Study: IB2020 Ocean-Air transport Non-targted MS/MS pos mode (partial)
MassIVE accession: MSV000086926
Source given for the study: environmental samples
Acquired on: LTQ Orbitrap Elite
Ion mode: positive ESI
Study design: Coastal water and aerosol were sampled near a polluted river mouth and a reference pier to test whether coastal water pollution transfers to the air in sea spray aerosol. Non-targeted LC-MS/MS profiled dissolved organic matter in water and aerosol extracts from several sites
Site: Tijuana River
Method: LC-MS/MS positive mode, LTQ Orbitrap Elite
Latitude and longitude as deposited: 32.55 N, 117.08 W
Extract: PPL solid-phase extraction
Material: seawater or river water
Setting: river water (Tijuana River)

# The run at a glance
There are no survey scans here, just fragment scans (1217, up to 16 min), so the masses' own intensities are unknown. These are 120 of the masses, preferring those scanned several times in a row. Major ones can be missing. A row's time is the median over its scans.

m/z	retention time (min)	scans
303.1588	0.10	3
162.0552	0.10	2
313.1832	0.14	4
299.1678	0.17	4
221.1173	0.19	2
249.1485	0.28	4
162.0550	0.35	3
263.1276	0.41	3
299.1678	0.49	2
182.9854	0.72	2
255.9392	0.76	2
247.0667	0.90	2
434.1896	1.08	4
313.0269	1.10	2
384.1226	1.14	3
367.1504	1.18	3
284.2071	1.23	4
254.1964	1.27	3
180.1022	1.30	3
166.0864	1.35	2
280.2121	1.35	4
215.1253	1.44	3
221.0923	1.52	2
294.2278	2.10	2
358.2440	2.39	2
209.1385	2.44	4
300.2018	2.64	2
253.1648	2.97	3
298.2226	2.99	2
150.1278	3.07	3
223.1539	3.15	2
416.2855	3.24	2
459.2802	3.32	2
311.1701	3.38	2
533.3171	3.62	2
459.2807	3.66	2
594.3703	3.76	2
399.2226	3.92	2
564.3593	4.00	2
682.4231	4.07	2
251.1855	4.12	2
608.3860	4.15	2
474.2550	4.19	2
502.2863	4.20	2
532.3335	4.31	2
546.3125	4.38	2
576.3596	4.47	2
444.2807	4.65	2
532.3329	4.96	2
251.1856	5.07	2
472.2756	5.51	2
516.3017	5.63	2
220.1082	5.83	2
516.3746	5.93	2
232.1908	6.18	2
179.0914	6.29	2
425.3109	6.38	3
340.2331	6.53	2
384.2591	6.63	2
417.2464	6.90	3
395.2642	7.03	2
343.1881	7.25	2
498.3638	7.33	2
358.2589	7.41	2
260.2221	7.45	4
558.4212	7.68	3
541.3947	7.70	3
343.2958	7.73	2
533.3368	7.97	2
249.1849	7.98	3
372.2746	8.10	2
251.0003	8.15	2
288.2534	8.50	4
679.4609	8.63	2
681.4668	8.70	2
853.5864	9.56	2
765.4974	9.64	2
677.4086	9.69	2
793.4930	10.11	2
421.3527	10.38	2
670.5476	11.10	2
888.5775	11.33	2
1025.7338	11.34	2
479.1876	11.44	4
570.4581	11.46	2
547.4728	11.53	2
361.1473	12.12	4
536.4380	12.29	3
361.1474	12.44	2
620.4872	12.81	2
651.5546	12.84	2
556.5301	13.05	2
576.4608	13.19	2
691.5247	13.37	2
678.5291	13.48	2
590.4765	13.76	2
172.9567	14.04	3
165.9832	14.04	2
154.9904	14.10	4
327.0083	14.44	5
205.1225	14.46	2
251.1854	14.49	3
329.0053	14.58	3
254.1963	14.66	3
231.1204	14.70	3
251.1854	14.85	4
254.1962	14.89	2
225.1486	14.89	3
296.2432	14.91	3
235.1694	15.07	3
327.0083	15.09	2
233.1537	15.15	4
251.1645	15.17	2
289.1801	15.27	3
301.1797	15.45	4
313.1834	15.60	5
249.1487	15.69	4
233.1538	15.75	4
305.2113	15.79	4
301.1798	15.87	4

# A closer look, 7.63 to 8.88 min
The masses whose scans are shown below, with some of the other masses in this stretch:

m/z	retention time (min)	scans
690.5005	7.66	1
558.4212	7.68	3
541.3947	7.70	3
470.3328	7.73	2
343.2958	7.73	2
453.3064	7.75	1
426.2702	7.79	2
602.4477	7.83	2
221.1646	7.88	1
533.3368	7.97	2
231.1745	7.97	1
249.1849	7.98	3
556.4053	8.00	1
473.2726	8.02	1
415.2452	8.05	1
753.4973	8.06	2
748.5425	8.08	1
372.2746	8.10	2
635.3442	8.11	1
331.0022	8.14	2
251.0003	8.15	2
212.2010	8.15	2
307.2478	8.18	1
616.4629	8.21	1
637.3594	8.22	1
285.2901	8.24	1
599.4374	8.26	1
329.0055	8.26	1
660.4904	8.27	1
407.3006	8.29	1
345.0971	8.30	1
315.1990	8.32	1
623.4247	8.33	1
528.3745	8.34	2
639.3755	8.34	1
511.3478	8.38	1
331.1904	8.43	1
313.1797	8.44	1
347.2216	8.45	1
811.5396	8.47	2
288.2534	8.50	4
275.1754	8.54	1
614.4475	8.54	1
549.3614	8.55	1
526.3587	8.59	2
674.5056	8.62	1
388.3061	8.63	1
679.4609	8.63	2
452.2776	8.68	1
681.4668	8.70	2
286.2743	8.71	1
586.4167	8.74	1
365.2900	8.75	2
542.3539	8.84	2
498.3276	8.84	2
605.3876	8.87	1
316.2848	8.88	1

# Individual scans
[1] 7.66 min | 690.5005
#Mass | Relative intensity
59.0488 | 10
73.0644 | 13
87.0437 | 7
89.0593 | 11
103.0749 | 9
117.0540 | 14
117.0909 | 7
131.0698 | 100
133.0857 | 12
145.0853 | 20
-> Tentative composition C33H72NO13+.
Annotated peaks: 59.0488: C3H7O+; 73.0644: C4H9O+; 87.0437: C4H7O2+; 89.0593: C4H9O2+; 103.0749: C5H11O2+; 117.0540: C5H9O3+; 117.0909: C6H13O2+; 131.0698: C6H11O3+; 133.0857: C6H13O3+; 145.0853: C7H13O3+

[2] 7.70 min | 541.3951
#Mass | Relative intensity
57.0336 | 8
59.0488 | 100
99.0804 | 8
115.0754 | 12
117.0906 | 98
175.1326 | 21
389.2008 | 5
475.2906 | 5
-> Putatively PPG (9) (C27H56O10, [M+H]+): CC(O)COC(C)COC(C)COC(C)COC(C)COC(C)COC(C)COC(C)COC(C)CO No standard was run, so an isomer is possible.
Annotated peaks: 57.0336: C3H5O+; 59.0488: C3H7O+; 99.0804: C6H11O+; 115.0754: C6H11O2+; 117.0906: C6H13O2+; 175.1326: C9H19O3+

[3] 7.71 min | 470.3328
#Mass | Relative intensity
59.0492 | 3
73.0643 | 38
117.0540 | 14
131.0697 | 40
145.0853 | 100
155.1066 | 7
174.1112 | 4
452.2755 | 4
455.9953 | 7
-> Ion C22H48NO9+, likely [M+NH4]+ of C22H44O9; structure open.
Annotated peaks: 73.0643: C4H9O+; 117.0540: C5H9O3+; 131.0697: C6H11O3+; 145.0853: C7H13O3+; 155.1066: C9H15O2+
Chance of each structure for C22H44O9 [M+NH4]+: CCOC(=O)CCOCCOCCOCCOCCOCCOCCOCC(C)CC (0.13); CCCCCOCCOCCOCCOCCOCCOCCOCCC(=O)OCC (0.05); not listed (0.82)

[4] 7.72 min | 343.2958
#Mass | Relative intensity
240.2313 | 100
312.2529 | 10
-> Composition C19H39N2O3+; not identified further. A better scan would help confirm this.
Annotated peaks: 240.2313: C15H30NO+; 312.2529: C18H34NO3+

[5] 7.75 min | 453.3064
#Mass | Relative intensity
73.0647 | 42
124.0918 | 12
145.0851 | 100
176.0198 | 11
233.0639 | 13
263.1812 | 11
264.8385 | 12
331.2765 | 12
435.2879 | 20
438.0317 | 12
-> Appears at about the same time as scan 3, and together they fit one molecule, C22H44O9, as [M+NH4]+ there and [M+H]+ here. So this ion is probably C22H45O9+.

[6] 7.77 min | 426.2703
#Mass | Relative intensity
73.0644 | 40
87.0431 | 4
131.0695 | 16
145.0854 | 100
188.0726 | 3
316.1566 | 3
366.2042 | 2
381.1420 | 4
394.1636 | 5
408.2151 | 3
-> Formula candidates: C19H40NO9+ 0.64. Under C19H40NO9+: assigned product ions: 145.0854 C7H13O3+, 131.0695 C6H11O3+, 73.0644 C4H9O+. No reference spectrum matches.

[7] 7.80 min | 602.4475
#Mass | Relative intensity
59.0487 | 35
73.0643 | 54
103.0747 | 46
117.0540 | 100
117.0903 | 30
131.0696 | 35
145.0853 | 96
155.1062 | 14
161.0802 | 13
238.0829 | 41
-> Ion C29H64NO11+, likely [M+NH4]+ of C29H60O11; structure open.
Annotated peaks: 59.0487: C3H7O+; 73.0643: C4H9O+; 103.0747: C5H11O2+; 117.0540: C5H9O3+; 117.0903: C6H13O2+; 131.0696: C6H11O3+; 145.0853: C7H13O3+; 155.1062: C9H15O2+; 161.0802: C7H13O4+; 238.0829: C12H14O5+•

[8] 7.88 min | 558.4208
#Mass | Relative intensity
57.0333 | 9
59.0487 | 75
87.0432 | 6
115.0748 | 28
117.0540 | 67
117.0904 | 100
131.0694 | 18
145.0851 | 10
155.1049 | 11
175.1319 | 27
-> Appears at about the same time as scan 2, and the two masses fit one molecule, C27H56O10, as [M+H]+ there and [M+NH4]+ here. Likely PPG (9), CC(O)COC(C)COC(C)COC(C)COC(C)COC(C)COC(C)COC(C)COC(C)CO (C27H56O10, [M+NH4]+).
Annotated peaks: 57.0333: C3H5O+; 59.0487: C3H7O+; 87.0432: C4H7O2+; 115.0748: C6H11O2+; 117.0540: C5H9O3+; 117.0904: C6H13O2+; 131.0694: C6H11O3+; 145.0851: C7H13O3+; 175.1319: C9H19O3+
Chance of each structure for C27H56O10 [M+NH4]+: PPG (9), CC(O)COC(C)COC(C)COC(C)COC(C)COC(C)COC(C)COC(C)COC(C)CO (0.90); not listed (0.10)

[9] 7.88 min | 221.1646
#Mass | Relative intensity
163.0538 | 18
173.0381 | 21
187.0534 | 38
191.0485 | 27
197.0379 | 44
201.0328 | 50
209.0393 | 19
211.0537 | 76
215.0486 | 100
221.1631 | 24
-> Composition C13H21N2O+; not identified further. A better scan would help confirm this.

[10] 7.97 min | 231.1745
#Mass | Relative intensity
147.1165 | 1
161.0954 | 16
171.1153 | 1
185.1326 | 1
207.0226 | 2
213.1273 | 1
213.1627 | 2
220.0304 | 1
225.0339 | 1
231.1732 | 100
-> Composition C16H23O+; not identified further.
Annotated peaks: 147.1165: C11H15+; 161.0954: C11H13O+; 171.1153: C13H15+; 185.1326: C14H17+; 213.1627: C16H21+; 231.1732: precursor

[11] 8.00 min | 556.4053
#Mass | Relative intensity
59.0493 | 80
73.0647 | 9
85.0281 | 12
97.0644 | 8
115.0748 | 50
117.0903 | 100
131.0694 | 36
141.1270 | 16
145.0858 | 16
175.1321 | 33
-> Ion C27H58NO10+, likely [M+NH4]+ of C27H54O10; structure open. A better scan would help confirm this.
Annotated peaks: 59.0493: C3H7O+; 73.0647: C4H9O+; 85.0281: C4H5O2+; 97.0644: C6H9O+; 115.0748: C6H11O2+; 117.0903: C6H13O2+; 131.0694: C6H11O3+; 141.1270: C9H17O+; 145.0858: C7H13O3+; 175.1321: C9H19O3+

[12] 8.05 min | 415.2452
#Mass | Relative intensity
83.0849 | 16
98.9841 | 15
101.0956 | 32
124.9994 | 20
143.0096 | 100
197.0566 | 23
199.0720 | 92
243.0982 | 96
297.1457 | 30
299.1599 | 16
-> [M+H]+ of C18H39O8P; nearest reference CCCCOCCOP(=O)(OCCOCCCC)OCCOCCC(C)O, or a close isomer.
Annotated peaks: 83.0849: C6H11+; 98.9841: H4O4P+; 101.0956: C6H13O+; 124.9994: C2H6O4P+; 143.0096: C2H8O5P+; 197.0566: C6H14O5P+; 199.0720: C6H16O5P+; 243.0982: C8H20O6P+; 297.1457: C12H26O6P+; 299.1599: C12H28O6P+

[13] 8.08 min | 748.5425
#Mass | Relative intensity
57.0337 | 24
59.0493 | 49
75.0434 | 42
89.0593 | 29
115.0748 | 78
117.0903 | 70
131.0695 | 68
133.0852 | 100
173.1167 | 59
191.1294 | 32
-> Tentative composition C36H78NO14+.
Annotated peaks: 57.0337: C3H5O+; 59.0493: C3H7O+; 75.0434: C3H7O2+; 89.0593: C4H9O2+; 115.0748: C6H11O2+; 117.0903: C6H13O2+; 131.0695: C6H11O3+; 133.0852: C6H13O3+; 173.1167: C9H17O3+; 191.1294: C12H17NO+•

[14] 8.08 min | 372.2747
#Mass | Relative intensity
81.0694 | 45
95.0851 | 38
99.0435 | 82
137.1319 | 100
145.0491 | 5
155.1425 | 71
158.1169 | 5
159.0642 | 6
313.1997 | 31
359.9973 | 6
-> Composition C20H38NO5+; not identified further.
Annotated peaks: 81.0694: C6H9+; 95.0851: C7H11+; 99.0435: C5H7O2+; 137.1319: C10H17+; 145.0491: C6H9O4+; 155.1425: C10H19O+; 158.1169: C8H16NO2+; 159.0642: C7H11O4+; 313.1997: C17H29O5+

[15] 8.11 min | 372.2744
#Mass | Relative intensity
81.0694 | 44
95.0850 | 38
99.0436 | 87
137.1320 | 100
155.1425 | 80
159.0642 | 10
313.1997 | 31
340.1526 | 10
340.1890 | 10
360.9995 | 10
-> Losses from the precursor: C3H9N to 313.1997. Formula candidates: C20H38NO5+ 0.72. Under C20H38NO5+: assigned product ions: 313.1997 C17H29O5+, 159.0642 C7H11O4+, 155.1425 C10H19O+, 137.1320 C10H17+, 99.0436 C5H7O2+, 95.0850 C7H11+, 81.0694 C6H9+. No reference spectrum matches.

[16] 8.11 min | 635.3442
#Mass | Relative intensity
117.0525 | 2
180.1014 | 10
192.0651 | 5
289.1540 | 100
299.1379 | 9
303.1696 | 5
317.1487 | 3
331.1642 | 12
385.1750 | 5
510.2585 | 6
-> Ion C35H47N4O7+, likely [M+H]+ of C35H46N4O7; structure open.
Annotated peaks: 180.1014: C10H14NO2+; 192.0651: C10H10NO3+; 289.1540: C16H21N2O3+; 299.1379: C17H19N2O3+; 303.1696: C17H23N2O3+; 331.1642: C18H23N2O4+; 385.1750: C21H25N2O5+; 510.2585: C28H36N3O6+

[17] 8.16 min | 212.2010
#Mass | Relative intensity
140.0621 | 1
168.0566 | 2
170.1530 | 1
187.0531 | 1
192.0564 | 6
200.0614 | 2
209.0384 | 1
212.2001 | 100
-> Tentative composition C13H26NO+. A better scan would help confirm this.

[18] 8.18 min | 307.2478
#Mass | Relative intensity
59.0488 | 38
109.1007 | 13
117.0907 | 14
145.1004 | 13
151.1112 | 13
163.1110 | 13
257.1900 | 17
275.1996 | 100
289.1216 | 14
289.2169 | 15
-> Composition C16H35O5+; not identified further. A better scan would help confirm this.

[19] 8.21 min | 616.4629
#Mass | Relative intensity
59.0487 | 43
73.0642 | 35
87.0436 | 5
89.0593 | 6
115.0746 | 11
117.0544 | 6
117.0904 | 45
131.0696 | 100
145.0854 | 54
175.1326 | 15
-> [M+NH4]+ of C30H62O11; best candidate, uncertain: PPG (10), CC(O)COC(C)COC(C)COC(C)COC(C)COC(C)COC(C)COC(C)COC(C)COC(C)CO.
Annotated peaks: 59.0487: C3H7O+; 73.0642: C4H9O+; 87.0436: C4H7O2+; 89.0593: C4H9O2+; 115.0746: C6H11O2+; 117.0544: C5H9O3+; 117.0904: C6H13O2+; 131.0696: C6H11O3+; 145.0854: C7H13O3+; 175.1326: C9H19O3+
Chance of each structure for C30H62O11 [M+NH4]+: PPG (10), CC(O)COC(C)COC(C)COC(C)COC(C)COC(C)COC(C)COC(C)COC(C)COC(C)CO (0.53); not listed (0.47)

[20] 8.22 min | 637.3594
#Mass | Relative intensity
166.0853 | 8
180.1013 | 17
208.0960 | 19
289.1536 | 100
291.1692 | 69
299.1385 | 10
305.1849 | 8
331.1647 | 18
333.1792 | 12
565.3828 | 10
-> Ion C35H49N4O7+, likely [M+H]+ of C35H48N4O7; structure open.
Annotated peaks: 166.0853: C9H12NO2+; 180.1013: C10H14NO2+; 208.0960: C11H14NO3+; 289.1536: C16H21N2O3+; 291.1692: C16H23N2O3+; 299.1385: C17H19N2O3+; 305.1849: C17H25N2O3+; 331.1647: C18H23N2O4+; 333.1792: C18H25N2O4+

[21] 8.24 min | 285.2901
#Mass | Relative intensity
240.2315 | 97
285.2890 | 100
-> Ion C17H37N2O+, likely [M+H]+ of C17H36N2O; structure open. A better scan would help confirm this.
Annotated peaks: 240.2315: C15H30NO+; 285.2890: precursor
Chance of each structure for C17H36N2O [M+H]+: N-[3-(Dimethylamino)propyl]dodecanamide, CCCCCCCCCCCC(=O)NCCCN(C)C (0.38); N-[2-(dimethylamino)ethyl]tridecanamide, CCCCCCCCCCCCC(=O)NCCN(C)C (0.05); N-[3-(ethylamino)propyl]dodecanamide, CCCCCCCCCCCC(=O)NCCCNCC (0.04); not listed (0.53)

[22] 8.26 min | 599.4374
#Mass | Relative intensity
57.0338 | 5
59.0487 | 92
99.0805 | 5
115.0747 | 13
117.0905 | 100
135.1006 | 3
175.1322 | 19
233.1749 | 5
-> Comes out with scan 19, and together they fit one molecule, C30H62O11, as [M+NH4]+ there and [M+H]+ here. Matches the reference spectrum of PPG (10). Formula C30H62O11, ion [M+H]+, structure CC(COC(C)COC(C)COC(C)CO)OCC(C)OCC(C)OCC(C)OCC(C)OCC(C)OCC(C)O.
Annotated peaks: 57.0338: C3H5O+; 59.0487: C3H7O+; 99.0805: C6H11O+; 115.0747: C6H11O2+; 117.0905: C6H13O2+; 175.1322: C9H19O3+

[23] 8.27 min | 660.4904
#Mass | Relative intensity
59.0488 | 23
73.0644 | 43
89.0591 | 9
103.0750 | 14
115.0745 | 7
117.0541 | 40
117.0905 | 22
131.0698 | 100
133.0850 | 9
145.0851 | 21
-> Ion C32H70NO12+, likely [M+NH4]+ of C32H66O12; structure open.
Annotated peaks: 59.0488: C3H7O+; 73.0644: C4H9O+; 89.0591: C4H9O2+; 103.0750: C5H11O2+; 115.0745: C6H11O2+; 117.0541: C5H9O3+; 117.0905: C6H13O2+; 131.0698: C6H11O3+; 133.0850: C6H13O3+; 145.0851: C7H13O3+

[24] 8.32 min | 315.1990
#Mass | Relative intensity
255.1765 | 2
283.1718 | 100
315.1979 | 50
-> Tentative composition C17H31O3S+.
Annotated peaks: 283.1718: C16H27O2S+; 315.1979: precursor

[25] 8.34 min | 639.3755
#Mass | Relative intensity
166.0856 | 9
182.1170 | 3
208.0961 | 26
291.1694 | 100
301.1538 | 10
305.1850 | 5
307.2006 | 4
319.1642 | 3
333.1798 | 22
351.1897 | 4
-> Fragments with one fitting formula: 166.0856 C9H12NO2+. Formula candidates: C35H51N4O7+ 0.38. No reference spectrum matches.

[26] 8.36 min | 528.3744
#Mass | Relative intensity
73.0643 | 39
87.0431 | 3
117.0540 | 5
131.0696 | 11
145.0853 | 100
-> Ion C25H54NO10+, likely [M+NH4]+ of C25H50O10; structure open.
Annotated peaks: 73.0643: C4H9O+; 117.0540: C5H9O3+; 131.0696: C6H11O3+; 145.0853: C7H13O3+

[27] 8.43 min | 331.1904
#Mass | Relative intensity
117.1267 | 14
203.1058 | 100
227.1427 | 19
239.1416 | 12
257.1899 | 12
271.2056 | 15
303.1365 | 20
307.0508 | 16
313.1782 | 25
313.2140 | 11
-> Composition C20H27O4+; not identified further.
Annotated peaks: 117.1267: C7H17O+; 203.1058: C13H15O2+; 227.1427: C16H19O+; 239.1416: C17H19O+; 313.1782: C20H25O3+

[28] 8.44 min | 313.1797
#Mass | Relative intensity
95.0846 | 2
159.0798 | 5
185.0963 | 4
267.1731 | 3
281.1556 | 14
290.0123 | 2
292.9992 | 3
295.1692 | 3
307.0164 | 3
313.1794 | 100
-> Tentative composition C20H25O3+. A better scan would help confirm this.

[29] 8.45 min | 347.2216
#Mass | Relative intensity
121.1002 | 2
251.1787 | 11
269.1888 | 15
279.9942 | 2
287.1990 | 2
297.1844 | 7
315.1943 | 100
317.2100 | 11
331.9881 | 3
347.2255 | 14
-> Ion C21H31O4+, likely [M+H]+ of C21H30O4; structure open.
Annotated peaks: 251.1787: C19H23+; 269.1888: C19H25O+; 297.1844: C20H25O2+; 315.1943: C20H27O3+; 317.2100: C20H29O3+
Chance of each structure for C21H30O4 [M+H]+: C=C1C(=O)C23CCC4C(C)(C(=O)OC)CCCC4(C)C2CCC1(O)C3 (0.14); C=C1C(=O)C23CCC1CC2C12CCCC(C)(COC1OC)C2CC3O (0.13); C=C1C(=O)C23CCC4C(C)(C(=O)O)CCCC4(C)C2CCC1(OC)C3 (in silico) (0.06); not listed (0.67)

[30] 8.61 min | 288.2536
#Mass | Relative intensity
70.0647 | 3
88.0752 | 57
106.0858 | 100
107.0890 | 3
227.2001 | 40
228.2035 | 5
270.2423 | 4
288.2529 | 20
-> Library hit: Lauryl diethanolamide; C16H33NO3; [M+H]+; C(CCCCC)CCCCCC(=O)N(CCO)CCO. Chain isomers are possible.
Annotated peaks: 70.0647: C4H8N+; 88.0752: C4H10NO+; 106.0858: C4H12NO2+; 227.2001: C14H27O2+; 270.2423: C16H32NO2+; 288.2529: precursor

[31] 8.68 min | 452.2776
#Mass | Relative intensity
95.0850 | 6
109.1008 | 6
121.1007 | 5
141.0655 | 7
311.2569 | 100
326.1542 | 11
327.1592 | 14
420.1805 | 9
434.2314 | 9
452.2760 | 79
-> Fragments are those of a lysophosphatidylethanolamine. Mass fits LPE 16:1, C21H42NO7P, as [M+H]+.
Annotated peaks: 95.0850: C7H11+; 109.1008: C8H13+; 121.1007: C9H13+; 311.2569: C19H35O3+; 452.2760: precursor

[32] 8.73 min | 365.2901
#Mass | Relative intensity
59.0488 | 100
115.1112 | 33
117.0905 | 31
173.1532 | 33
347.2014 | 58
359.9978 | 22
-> Ion C19H41O6+, likely [M+H]+ of C19H40O6; structure open. Likely class: Organooxygen compounds.
Annotated peaks: 59.0488: C3H7O+; 115.1112: C7H15O+; 117.0905: C6H13O2+; 173.1532: C10H21O2+
Chance of each structure for C19H40O6 [M+H]+: 5,8,11,14-tetramethyl-4,7,10,13,16-pentaoxaicosan-2-ol, CCCCOCC(C)OCC(C)OCC(C)OCC(C)OCC(C)O (0.07); CCCCOC(C)COC(C)COC(C)COC(C)COC(C)CO (0.06); not listed (0.87)

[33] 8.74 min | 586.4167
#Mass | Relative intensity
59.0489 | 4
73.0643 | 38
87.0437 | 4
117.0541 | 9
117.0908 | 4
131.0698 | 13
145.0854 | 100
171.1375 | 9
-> Ion C28H60NO11+, likely [M+NH4]+ of C28H56O11; structure open.
Annotated peaks: 73.0643: C4H9O+; 117.0541: C5H9O3+; 117.0908: C6H13O2+; 131.0698: C6H11O3+; 145.0854: C7H13O3+; 171.1375: C10H19O2+
Chance of each structure for C28H56O11 [M+NH4]+: CCCCCCCOCCOCCOCCOCCOCCOCCOCCOCCOCCC(=O)OCC (0.30); not listed (0.70)

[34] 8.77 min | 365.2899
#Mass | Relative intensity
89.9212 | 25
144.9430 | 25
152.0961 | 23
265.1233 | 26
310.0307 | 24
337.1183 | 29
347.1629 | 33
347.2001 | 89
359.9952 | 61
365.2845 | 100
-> Composition C19H41O6+; not identified further. A better scan would help confirm this.

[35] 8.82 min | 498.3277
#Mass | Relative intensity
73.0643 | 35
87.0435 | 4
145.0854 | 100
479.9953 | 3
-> Ion C23H48NO10+, likely [M+NH4]+ of C23H44O10; structure open.
Annotated peaks: 73.0643: C4H9O+; 145.0854: C7H13O3+

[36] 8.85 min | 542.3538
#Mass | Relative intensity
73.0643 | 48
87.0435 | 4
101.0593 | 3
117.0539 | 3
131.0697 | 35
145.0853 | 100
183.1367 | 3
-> Ion C25H52NO11+, likely [M+NH4]+ of C25H48O11; structure open.
Annotated peaks: 73.0643: C4H9O+; 87.0435: C4H7O2+; 131.0697: C6H11O3+; 145.0853: C7H13O3+

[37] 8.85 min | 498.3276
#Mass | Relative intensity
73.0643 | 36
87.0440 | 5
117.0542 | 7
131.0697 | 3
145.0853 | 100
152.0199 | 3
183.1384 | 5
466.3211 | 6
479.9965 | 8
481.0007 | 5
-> Fragments with one fitting formula: 145.0853 C7H13O3+, 117.0542 C5H9O3+, 73.0643 C4H9O+. No formula scored well. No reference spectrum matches.

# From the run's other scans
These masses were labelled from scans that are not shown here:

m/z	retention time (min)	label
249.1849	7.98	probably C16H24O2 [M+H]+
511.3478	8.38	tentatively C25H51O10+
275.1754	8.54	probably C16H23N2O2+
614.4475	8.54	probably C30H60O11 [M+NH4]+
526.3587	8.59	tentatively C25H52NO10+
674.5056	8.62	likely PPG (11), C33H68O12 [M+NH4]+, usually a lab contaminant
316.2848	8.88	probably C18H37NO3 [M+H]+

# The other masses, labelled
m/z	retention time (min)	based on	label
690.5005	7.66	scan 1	tentatively C33H72NO13+
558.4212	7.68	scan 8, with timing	probably [M+NH4]+ of the molecule that gives 541.3947 (putatively PPG (9)), usually a lab contaminant
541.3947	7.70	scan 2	putatively PPG (9), C27H56O10 [M+H]+, usually a lab contaminant
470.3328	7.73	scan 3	probably C22H44O9 [M+NH4]+
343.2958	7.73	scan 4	probably C19H39N2O3+
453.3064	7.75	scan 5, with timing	probably [M+H]+ of the molecule that gives 470.3328 (C22H44O9)
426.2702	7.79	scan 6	unknown
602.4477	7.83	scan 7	probably C29H60O11 [M+NH4]+
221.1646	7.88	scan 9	probably C13H21N2O+
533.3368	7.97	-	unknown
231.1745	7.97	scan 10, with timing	probably [M+H-H2O]+ of the molecule that gives 249.1849 (C16H24O2)
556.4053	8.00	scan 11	probably C27H54O10 [M+NH4]+
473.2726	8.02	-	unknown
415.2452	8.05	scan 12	tentatively CCCCOCCOP(=O)(OCCOCCCC)OCCOCCC(C)O or an isomer, C18H39O8P [M+H]+, usually a lab contaminant
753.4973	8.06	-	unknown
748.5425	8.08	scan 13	tentatively C36H78NO14+
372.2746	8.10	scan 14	C20H38NO5+
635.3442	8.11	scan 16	probably C35H46N4O7 [M+H]+
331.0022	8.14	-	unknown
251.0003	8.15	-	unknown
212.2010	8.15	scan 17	tentatively C13H26NO+
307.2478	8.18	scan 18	probably C16H35O5+
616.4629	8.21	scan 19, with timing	probably [M+NH4]+ of the molecule that gives 599.4374 (putatively PPG (10)), usually a lab contaminant
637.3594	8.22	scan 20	probably C35H48N4O7 [M+H]+
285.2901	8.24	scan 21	probably C17H36N2O [M+H]+
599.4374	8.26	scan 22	putatively PPG (10), C30H62O11 [M+H]+, usually a lab contaminant
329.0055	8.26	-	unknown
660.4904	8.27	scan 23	probably C32H66O12 [M+NH4]+
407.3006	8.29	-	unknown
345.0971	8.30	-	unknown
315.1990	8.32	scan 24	tentatively C17H31O3S+
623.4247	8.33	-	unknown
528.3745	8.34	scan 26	probably C25H50O10 [M+NH4]+
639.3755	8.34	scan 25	unknown
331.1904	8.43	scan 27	C20H27O4+
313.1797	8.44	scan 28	tentatively C20H25O3+
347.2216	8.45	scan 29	probably C21H30O4 [M+H]+
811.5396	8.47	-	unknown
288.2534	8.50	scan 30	putatively Lauryl diethanolamide or an isomer, C16H33NO3 [M+H]+, usually a lab contaminant
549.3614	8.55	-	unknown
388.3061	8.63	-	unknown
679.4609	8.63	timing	probably [M+Na]+ of the molecule that gives 674.5056 (likely PPG (11)), usually a lab contaminant
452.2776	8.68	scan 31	LPE 16:1, C21H42NO7P [M+H]+
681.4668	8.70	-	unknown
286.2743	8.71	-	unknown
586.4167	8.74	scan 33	probably C28H56O11 [M+NH4]+
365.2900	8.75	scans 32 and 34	probably C19H40O6 [M+H]+
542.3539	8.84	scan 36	probably C25H48O11 [M+NH4]+
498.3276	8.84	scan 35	probably C23H44O10 [M+NH4]+
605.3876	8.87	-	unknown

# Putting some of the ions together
- At 7.70 min, 2 masses probably come from one molecule, putatively PPG (9) (C27H56O10), usually a lab contaminant: 541.3947 [M+H]+ and 558.4212 [M+NH4]+.
- At 7.73 min, 2 masses probably come from one molecule, C22H44O9: 470.3328 [M+NH4]+ and 453.3064 [M+H]+.
- At 7.98 min, 2 masses probably come from one molecule, C16H24O2: 249.1849 [M+H]+ and 231.1745 [M+H-H2O]+.
- At 8.26 min, 2 masses probably come from one molecule, putatively PPG (10) (C30H62O11), usually a lab contaminant: 599.4374 [M+H]+ and 616.4629 [M+NH4]+.
- At 8.62 min, 2 masses probably come from one molecule, likely PPG (11) (C33H68O12), usually a lab contaminant: 674.5056 [M+NH4]+ and 679.4609 [M+Na]+.